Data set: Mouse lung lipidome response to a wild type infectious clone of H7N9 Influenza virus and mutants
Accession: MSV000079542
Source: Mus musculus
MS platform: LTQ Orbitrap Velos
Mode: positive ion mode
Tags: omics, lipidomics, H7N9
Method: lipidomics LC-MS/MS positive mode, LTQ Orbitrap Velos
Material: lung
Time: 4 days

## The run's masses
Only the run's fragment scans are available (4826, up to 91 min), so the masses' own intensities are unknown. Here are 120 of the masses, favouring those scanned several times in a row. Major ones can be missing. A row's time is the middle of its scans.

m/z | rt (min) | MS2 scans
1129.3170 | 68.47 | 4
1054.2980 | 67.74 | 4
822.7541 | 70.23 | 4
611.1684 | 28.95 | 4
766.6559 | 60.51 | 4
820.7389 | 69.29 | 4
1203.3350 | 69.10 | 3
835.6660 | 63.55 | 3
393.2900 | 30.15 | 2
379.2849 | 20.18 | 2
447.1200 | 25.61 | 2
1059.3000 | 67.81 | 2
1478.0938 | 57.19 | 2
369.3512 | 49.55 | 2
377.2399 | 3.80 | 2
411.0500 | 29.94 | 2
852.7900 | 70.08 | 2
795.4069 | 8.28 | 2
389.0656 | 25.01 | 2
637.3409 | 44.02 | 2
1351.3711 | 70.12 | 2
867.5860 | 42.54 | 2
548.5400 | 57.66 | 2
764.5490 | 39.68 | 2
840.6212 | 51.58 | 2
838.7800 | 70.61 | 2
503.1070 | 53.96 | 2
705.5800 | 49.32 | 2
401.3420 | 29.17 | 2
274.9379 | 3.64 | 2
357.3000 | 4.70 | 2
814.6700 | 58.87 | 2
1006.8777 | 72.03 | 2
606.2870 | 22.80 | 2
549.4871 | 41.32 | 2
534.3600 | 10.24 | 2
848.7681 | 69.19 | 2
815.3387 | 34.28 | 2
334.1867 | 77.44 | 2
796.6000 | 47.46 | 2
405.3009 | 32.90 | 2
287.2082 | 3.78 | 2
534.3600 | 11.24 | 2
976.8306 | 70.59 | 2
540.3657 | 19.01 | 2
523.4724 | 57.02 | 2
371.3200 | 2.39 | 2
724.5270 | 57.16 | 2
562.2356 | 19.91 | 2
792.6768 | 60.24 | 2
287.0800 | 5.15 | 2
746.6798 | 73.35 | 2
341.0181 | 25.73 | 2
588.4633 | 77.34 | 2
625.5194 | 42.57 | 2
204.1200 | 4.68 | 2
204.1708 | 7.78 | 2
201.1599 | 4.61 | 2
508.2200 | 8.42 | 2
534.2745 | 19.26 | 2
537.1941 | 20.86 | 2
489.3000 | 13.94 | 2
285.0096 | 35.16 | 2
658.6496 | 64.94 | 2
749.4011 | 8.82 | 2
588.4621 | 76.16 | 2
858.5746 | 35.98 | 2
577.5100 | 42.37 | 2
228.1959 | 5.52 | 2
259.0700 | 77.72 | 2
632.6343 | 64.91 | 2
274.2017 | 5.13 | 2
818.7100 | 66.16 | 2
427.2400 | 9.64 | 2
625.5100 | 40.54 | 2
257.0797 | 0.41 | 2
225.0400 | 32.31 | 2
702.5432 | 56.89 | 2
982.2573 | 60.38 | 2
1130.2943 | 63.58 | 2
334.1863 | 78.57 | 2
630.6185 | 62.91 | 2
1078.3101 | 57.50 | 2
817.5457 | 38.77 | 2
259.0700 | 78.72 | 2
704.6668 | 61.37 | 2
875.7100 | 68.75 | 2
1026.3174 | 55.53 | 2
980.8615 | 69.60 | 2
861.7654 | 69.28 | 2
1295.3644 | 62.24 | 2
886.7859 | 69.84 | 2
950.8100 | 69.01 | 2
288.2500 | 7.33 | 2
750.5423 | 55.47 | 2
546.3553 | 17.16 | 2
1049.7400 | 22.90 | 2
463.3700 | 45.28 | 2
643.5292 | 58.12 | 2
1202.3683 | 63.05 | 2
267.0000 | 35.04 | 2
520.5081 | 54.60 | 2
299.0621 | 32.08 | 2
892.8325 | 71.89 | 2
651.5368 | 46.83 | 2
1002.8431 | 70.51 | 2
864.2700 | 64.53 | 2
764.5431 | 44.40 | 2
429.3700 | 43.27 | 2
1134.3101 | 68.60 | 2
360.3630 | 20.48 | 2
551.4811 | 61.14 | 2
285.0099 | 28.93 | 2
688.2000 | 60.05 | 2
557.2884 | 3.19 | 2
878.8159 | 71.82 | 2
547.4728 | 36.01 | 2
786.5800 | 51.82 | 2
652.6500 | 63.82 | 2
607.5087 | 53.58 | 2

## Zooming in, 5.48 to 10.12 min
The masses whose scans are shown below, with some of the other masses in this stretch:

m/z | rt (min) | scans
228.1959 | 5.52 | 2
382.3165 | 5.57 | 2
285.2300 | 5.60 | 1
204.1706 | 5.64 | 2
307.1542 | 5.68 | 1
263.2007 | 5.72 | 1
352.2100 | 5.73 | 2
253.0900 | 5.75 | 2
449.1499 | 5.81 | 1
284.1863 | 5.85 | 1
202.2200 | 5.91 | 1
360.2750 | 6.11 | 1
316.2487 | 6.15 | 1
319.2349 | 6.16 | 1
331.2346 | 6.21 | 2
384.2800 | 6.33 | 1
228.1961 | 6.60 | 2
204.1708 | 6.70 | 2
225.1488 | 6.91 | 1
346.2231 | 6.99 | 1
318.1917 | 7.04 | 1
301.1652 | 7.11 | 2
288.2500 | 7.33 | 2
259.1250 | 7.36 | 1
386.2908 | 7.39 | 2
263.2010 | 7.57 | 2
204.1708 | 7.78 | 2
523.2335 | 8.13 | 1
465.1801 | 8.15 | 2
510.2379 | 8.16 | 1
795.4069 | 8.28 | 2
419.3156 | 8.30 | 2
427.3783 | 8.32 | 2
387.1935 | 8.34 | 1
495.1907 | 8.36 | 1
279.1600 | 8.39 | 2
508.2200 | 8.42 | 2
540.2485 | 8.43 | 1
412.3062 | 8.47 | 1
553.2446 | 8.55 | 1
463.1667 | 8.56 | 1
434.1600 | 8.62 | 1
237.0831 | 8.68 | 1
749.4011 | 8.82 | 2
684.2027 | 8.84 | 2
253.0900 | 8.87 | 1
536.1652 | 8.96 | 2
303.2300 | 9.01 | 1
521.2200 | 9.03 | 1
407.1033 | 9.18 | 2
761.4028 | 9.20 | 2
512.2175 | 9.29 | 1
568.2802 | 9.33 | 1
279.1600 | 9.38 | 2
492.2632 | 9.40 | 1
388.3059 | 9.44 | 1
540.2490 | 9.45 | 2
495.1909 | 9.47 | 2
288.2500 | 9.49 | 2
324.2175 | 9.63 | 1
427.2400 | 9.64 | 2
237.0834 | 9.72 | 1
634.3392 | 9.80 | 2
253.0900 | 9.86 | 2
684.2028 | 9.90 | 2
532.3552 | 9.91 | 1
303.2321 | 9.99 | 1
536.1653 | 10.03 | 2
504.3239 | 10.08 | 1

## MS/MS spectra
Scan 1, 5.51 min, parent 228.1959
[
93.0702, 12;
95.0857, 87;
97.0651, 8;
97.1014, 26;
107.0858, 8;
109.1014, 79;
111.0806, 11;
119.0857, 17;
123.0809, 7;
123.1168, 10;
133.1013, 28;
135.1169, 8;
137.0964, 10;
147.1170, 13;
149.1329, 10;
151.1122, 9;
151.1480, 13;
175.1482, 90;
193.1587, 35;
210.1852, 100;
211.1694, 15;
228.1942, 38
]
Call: Composition C13H26NO2+; not identified further. Class: Fatty Acyls.
Peaks:
93.0702 C7H9+
95.0857 C7H11+
97.0651 C6H9O+
97.1014 C7H13+
107.0858 C8H11+
109.1014 C8H13+
111.0806 C7H11O+
119.0857 C9H11+
123.0809 C8H11O+
123.1168 C9H15+
133.1013 C10H13+
135.1169 C10H15+
147.1170 C11H15+
149.1329 C11H17+
151.1122 C10H15O+
151.1480 C11H19+
175.1482 C13H19+
193.1587 C13H21O+
210.1852 C13H24NO+
211.1694 C13H23O2+
228.1942 precursor

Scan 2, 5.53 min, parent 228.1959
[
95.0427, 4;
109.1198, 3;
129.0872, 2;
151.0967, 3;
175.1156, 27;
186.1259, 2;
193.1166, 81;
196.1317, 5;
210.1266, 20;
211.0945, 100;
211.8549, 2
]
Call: Best ion formula, uncertain: C13H26NO2+. A better scan would help confirm this. Some main peaks are unassigned, so the spectrum may be mixed.

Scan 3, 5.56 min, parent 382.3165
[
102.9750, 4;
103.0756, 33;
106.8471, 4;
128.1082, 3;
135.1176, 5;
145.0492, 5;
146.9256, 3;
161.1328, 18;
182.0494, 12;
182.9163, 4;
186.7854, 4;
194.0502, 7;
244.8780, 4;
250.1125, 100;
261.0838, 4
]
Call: Small ions: 161.1328 C12H17+, 135.1176 C10H15+, 103.0756 C5H11O2+.

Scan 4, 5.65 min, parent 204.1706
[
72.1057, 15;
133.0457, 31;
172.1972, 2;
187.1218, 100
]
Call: Composition C9H22N3O2+; not identified further. A better scan would help confirm this. Some main peaks are unassigned, so the spectrum may be mixed.

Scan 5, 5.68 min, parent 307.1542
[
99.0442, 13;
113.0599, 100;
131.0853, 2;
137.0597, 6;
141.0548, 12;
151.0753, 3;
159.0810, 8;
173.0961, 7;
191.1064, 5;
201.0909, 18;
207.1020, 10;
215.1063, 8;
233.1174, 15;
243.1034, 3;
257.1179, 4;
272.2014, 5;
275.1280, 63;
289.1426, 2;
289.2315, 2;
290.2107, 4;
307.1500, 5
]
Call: Best ion formula, uncertain: C17H23O5+.
Peaks:
99.0442 C5H7O2+
113.0599 C6H9O2+
137.0597 C8H9O2+
141.0548 C7H9O3+
159.0810 C11H11O+
173.0961 C12H13O+
191.1064 C12H15O2+
201.0909 C13H13O2+
207.1020 C12H15O3+
215.1063 C14H15O2+
233.1174 C14H17O3+
275.1280 C16H19O4+

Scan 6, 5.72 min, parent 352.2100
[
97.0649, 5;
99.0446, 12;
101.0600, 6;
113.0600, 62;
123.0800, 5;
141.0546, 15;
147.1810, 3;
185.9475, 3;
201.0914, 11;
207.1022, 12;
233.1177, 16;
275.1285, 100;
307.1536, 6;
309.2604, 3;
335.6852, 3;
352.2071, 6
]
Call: Best ion formula, uncertain: C19H30NO5+.
Peaks:
97.0649 C6H9O+
99.0446 C5H7O2+
101.0600 C5H9O2+
113.0600 C6H9O2+
123.0800 C8H11O+
141.0546 C7H9O3+
207.1022 C12H15O3+
233.1177 C14H17O3+
275.1285 C16H19O4+
307.1536 C17H23O5+

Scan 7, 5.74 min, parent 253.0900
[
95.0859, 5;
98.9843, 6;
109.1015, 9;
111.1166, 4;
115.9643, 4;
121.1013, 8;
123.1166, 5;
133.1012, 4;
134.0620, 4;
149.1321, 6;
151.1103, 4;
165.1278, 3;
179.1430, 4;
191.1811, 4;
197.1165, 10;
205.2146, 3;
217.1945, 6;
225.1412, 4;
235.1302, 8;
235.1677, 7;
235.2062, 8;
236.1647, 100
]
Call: Small ions: 149.1321 C11H17+, 121.1013 C9H13+, 109.1015 C8H13+, 95.0859 C7H11+.

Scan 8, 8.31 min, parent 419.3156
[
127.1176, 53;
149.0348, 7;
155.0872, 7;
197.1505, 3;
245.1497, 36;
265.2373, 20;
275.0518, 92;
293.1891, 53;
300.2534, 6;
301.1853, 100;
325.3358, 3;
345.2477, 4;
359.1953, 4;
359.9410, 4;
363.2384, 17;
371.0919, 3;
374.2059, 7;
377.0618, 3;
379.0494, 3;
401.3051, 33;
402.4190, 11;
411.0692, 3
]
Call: Best ion formula, uncertain: C26H43O4+. Some main peaks are unassigned, so the spectrum may be mixed.

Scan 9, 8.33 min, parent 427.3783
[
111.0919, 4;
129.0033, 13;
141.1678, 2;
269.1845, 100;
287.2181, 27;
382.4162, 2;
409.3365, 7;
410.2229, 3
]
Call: Composition C26H51O4+; not identified further. A better scan would help confirm this. Some main peaks are unassigned, so the spectrum may be mixed.

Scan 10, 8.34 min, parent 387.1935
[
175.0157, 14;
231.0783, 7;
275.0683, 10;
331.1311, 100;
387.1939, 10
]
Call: Mass differences fit C4H8 to 331.1311. Tentative formulas, best first: C19H32O6P+, score 0.49.

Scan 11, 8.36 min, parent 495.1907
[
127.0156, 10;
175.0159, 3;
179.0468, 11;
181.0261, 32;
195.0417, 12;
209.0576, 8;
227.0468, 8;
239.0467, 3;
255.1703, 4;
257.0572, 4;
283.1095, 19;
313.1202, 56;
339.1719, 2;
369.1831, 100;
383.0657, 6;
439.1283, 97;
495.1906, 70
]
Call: Mass differences fit C4H8 to 439.1283. Tentative formulas, best first: C21H37O9P2+, score 0.58. Top candidate: [M+H]+ of C21H36O9P2. Assuming C21H37O9P2+: fragments: 439.1283 C17H29O9P2+, 383.0657 C13H21O9P2+, 369.1831 C19H30O5P+, 313.1202 C15H22O5P+, 283.1095 C14H20O4P+, 257.0572 C11H14O5P+, 227.0468 C10H12O4P+, 209.0576 C7H14O5P+, 195.0417 C6H12O5P+, 181.0261 C5H10O5P+, 179.0468 C6H12O4P+, 127.0156 C2H8O4P+.

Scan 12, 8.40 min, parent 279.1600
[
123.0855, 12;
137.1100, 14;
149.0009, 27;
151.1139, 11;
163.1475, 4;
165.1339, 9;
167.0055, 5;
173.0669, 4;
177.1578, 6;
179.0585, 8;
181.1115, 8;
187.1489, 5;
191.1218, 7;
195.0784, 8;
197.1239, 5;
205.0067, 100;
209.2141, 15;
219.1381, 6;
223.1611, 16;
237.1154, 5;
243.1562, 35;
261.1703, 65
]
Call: Composition C16H23O4+; not identified further. A better scan would help confirm this. Some main peaks are unassigned, so the spectrum may be mixed.

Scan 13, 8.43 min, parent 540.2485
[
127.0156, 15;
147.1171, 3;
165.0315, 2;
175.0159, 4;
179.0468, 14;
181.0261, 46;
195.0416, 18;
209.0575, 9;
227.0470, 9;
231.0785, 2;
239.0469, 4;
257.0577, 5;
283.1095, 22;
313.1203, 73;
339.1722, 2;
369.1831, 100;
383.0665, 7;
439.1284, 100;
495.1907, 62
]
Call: Mass differences fit C2H7N to 495.1907. Tentative formulas, best first: C23H44NO9P2+, score 0.23.

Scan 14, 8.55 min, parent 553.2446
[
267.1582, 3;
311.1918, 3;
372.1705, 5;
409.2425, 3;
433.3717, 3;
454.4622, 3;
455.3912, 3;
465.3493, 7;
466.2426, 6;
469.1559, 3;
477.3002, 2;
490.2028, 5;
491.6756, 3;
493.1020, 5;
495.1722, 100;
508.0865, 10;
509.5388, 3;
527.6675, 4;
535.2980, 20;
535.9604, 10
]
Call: Best ion formula, uncertain: C32H33N4O5+. Some main peaks are unassigned, so the spectrum may be mixed.

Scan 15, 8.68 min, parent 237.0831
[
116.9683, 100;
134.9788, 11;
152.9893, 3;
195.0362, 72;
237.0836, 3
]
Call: Reads as inorganic or metal-containing ion.

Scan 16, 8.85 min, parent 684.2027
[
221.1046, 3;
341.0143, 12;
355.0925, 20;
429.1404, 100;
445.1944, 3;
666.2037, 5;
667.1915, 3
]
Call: Reads as siloxane background ion. A better scan would help confirm this.

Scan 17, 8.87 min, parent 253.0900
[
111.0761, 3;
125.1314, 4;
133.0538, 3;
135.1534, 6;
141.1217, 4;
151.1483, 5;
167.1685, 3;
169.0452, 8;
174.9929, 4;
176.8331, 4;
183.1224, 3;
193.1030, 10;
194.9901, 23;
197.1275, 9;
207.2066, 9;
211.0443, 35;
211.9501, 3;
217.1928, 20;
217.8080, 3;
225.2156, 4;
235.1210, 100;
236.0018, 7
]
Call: Mass differences fit C3H6 to 211.0443.

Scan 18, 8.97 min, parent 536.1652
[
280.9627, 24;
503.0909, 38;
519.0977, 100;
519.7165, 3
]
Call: Reads as siloxane background ion. A better scan would help confirm this.

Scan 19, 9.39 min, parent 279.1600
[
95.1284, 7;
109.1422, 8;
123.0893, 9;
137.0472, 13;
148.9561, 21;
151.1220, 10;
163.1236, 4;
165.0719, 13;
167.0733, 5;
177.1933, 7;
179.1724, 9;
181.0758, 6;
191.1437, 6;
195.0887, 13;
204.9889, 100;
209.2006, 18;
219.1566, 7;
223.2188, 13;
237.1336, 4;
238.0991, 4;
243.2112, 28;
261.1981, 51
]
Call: Composition C16H23O4+; not identified further. A better scan would help confirm this. Some main peaks are unassigned, so the spectrum may be mixed.

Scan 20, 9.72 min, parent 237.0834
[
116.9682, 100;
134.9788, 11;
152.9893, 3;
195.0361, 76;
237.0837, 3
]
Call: Reads as inorganic or metal-containing ion.

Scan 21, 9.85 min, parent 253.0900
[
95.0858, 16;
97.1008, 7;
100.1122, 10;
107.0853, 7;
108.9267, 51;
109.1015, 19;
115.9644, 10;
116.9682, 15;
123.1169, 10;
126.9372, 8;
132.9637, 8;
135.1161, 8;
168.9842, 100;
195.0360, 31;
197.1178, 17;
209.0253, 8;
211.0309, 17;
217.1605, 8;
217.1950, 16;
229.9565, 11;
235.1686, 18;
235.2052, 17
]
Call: Small ions: 123.1169 C9H15+, 109.1015 C8H13+, 107.0853 C8H11+, 97.1008 C7H13+, 95.0858 C7H11+.

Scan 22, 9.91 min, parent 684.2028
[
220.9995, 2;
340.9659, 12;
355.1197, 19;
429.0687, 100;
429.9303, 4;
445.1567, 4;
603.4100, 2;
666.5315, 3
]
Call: Reads as siloxane background ion. A better scan would help confirm this.

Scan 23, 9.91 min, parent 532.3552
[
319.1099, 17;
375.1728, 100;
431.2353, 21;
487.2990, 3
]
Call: Level 4: C31H50NO4P | [M+H]+.
Peaks:
319.1099 C17H20O4P+
375.1728 C21H28O4P+
431.2353 C25H36O4P+

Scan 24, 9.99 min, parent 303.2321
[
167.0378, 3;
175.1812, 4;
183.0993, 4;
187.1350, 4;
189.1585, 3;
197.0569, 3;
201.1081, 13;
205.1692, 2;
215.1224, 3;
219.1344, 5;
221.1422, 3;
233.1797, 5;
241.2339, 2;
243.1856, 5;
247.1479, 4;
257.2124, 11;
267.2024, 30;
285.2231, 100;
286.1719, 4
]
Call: Best ion formula, uncertain: C20H31O2+.
Peaks:
285.2231 C20H29O+
Ranked candidates for C20H30O2 [M+H]+:
Mibolerone, CC1CC2=CC(=O)CCC2C2CCC3(C)C(CCC3(C)O)C12 0.12
Norethandrolone, CCC1(O)CCC2C3CCC4=CC(=O)CCC4C3CCC21C 0.06
Oxendolone, CCC1CC2C3CCC4=CC(=O)CCC4C3CCC2(C)C1O 0.04
none of these 0.78

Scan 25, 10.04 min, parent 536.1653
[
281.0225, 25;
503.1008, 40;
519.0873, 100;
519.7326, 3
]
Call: Reads as siloxane background ion. A better scan would help confirm this.

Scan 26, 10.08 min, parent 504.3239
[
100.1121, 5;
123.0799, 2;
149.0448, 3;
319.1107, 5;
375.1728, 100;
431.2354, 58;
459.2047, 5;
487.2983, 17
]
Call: Best ion formula, uncertain: C29H47NO4P+.
Peaks:
319.1107 C17H20O4P+
375.1728 C21H28O4P+
431.2354 C25H36O4P+
487.2983 C29H44O4P+
Ranked candidates for C29H43O4P [M+NH4]+:
CC(C)(C)c1cc2c(c(C(C)(C)C)c1)OP(=O)(O)Oc1c(cc(C(C)(C)C)cc1C(C)(C)C)C2 0.38
none of these 0.62

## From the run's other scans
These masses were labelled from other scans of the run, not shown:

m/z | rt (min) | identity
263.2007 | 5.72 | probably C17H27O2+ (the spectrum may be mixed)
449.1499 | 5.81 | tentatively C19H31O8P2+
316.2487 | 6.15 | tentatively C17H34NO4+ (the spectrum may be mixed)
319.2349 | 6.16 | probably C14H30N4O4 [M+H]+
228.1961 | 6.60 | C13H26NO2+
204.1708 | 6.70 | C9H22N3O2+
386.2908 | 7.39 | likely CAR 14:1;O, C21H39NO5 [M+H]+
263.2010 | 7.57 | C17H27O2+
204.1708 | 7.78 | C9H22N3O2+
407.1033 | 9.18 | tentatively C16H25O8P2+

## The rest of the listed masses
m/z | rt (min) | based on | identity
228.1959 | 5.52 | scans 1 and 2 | C13H26NO2+
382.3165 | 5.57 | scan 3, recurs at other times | not assigned (perhaps background, or a peak's tail)
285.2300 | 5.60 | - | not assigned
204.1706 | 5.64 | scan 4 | probably C9H22N3O2+ (the spectrum may be mixed)
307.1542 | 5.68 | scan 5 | tentatively C17H23O5+
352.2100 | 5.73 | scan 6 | tentatively C19H30NO5+
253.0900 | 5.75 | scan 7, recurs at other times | not assigned (perhaps background, or a peak's tail)
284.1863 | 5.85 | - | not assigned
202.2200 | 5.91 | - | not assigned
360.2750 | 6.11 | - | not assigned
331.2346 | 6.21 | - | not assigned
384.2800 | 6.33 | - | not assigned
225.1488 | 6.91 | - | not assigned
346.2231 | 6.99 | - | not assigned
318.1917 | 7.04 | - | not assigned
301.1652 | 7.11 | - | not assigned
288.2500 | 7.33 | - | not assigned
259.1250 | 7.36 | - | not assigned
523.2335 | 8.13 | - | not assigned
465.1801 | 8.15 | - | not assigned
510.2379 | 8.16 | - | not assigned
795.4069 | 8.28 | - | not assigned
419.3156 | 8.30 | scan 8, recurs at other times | tentatively C26H43O4+ (the spectrum may be mixed) (perhaps background, or a peak's tail)
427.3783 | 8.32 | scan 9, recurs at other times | probably C26H51O4+ (the spectrum may be mixed) (perhaps background, or a peak's tail)
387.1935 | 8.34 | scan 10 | not assigned
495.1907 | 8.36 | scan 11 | not assigned
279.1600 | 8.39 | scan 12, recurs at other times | probably C16H23O4+ (the spectrum may be mixed) (perhaps background, or a peak's tail)
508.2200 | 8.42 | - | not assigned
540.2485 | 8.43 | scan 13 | not assigned
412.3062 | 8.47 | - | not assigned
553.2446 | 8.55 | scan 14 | tentatively C32H33N4O5+ (the spectrum may be mixed)
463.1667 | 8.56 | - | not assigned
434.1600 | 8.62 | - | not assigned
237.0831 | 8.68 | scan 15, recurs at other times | probably an inorganic or metal-containing ion (perhaps background, or a peak's tail)
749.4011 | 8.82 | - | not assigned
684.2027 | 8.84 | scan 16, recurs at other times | probably a siloxane background ion (perhaps background, or a peak's tail)
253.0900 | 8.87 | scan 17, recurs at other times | not assigned (perhaps background, or a peak's tail)
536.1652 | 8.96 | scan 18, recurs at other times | probably a siloxane background ion (perhaps background, or a peak's tail)
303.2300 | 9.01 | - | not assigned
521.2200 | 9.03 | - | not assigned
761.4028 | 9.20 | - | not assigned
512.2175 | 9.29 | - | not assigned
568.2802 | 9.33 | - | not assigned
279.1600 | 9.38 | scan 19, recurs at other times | probably C16H23O4+ (the spectrum may be mixed) (perhaps background, or a peak's tail)
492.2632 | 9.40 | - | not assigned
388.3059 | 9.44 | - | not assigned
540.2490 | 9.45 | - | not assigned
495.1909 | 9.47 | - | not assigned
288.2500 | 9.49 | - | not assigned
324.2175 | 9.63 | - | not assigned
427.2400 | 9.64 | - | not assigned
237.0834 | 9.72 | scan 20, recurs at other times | probably an inorganic or metal-containing ion (perhaps background, or a peak's tail)
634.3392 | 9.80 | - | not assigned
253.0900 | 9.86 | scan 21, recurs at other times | not assigned (perhaps background, or a peak's tail)
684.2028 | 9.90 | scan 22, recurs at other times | probably a siloxane background ion (perhaps background, or a peak's tail)
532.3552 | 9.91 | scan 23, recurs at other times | probably C31H50NO4P [M+H]+ (perhaps background, or a peak's tail)
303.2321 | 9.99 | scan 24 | tentatively C20H31O2+
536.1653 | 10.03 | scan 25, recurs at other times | probably a siloxane background ion (perhaps background, or a peak's tail)
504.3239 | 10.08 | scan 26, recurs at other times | tentatively C29H47NO4P+ (perhaps background, or a peak's tail)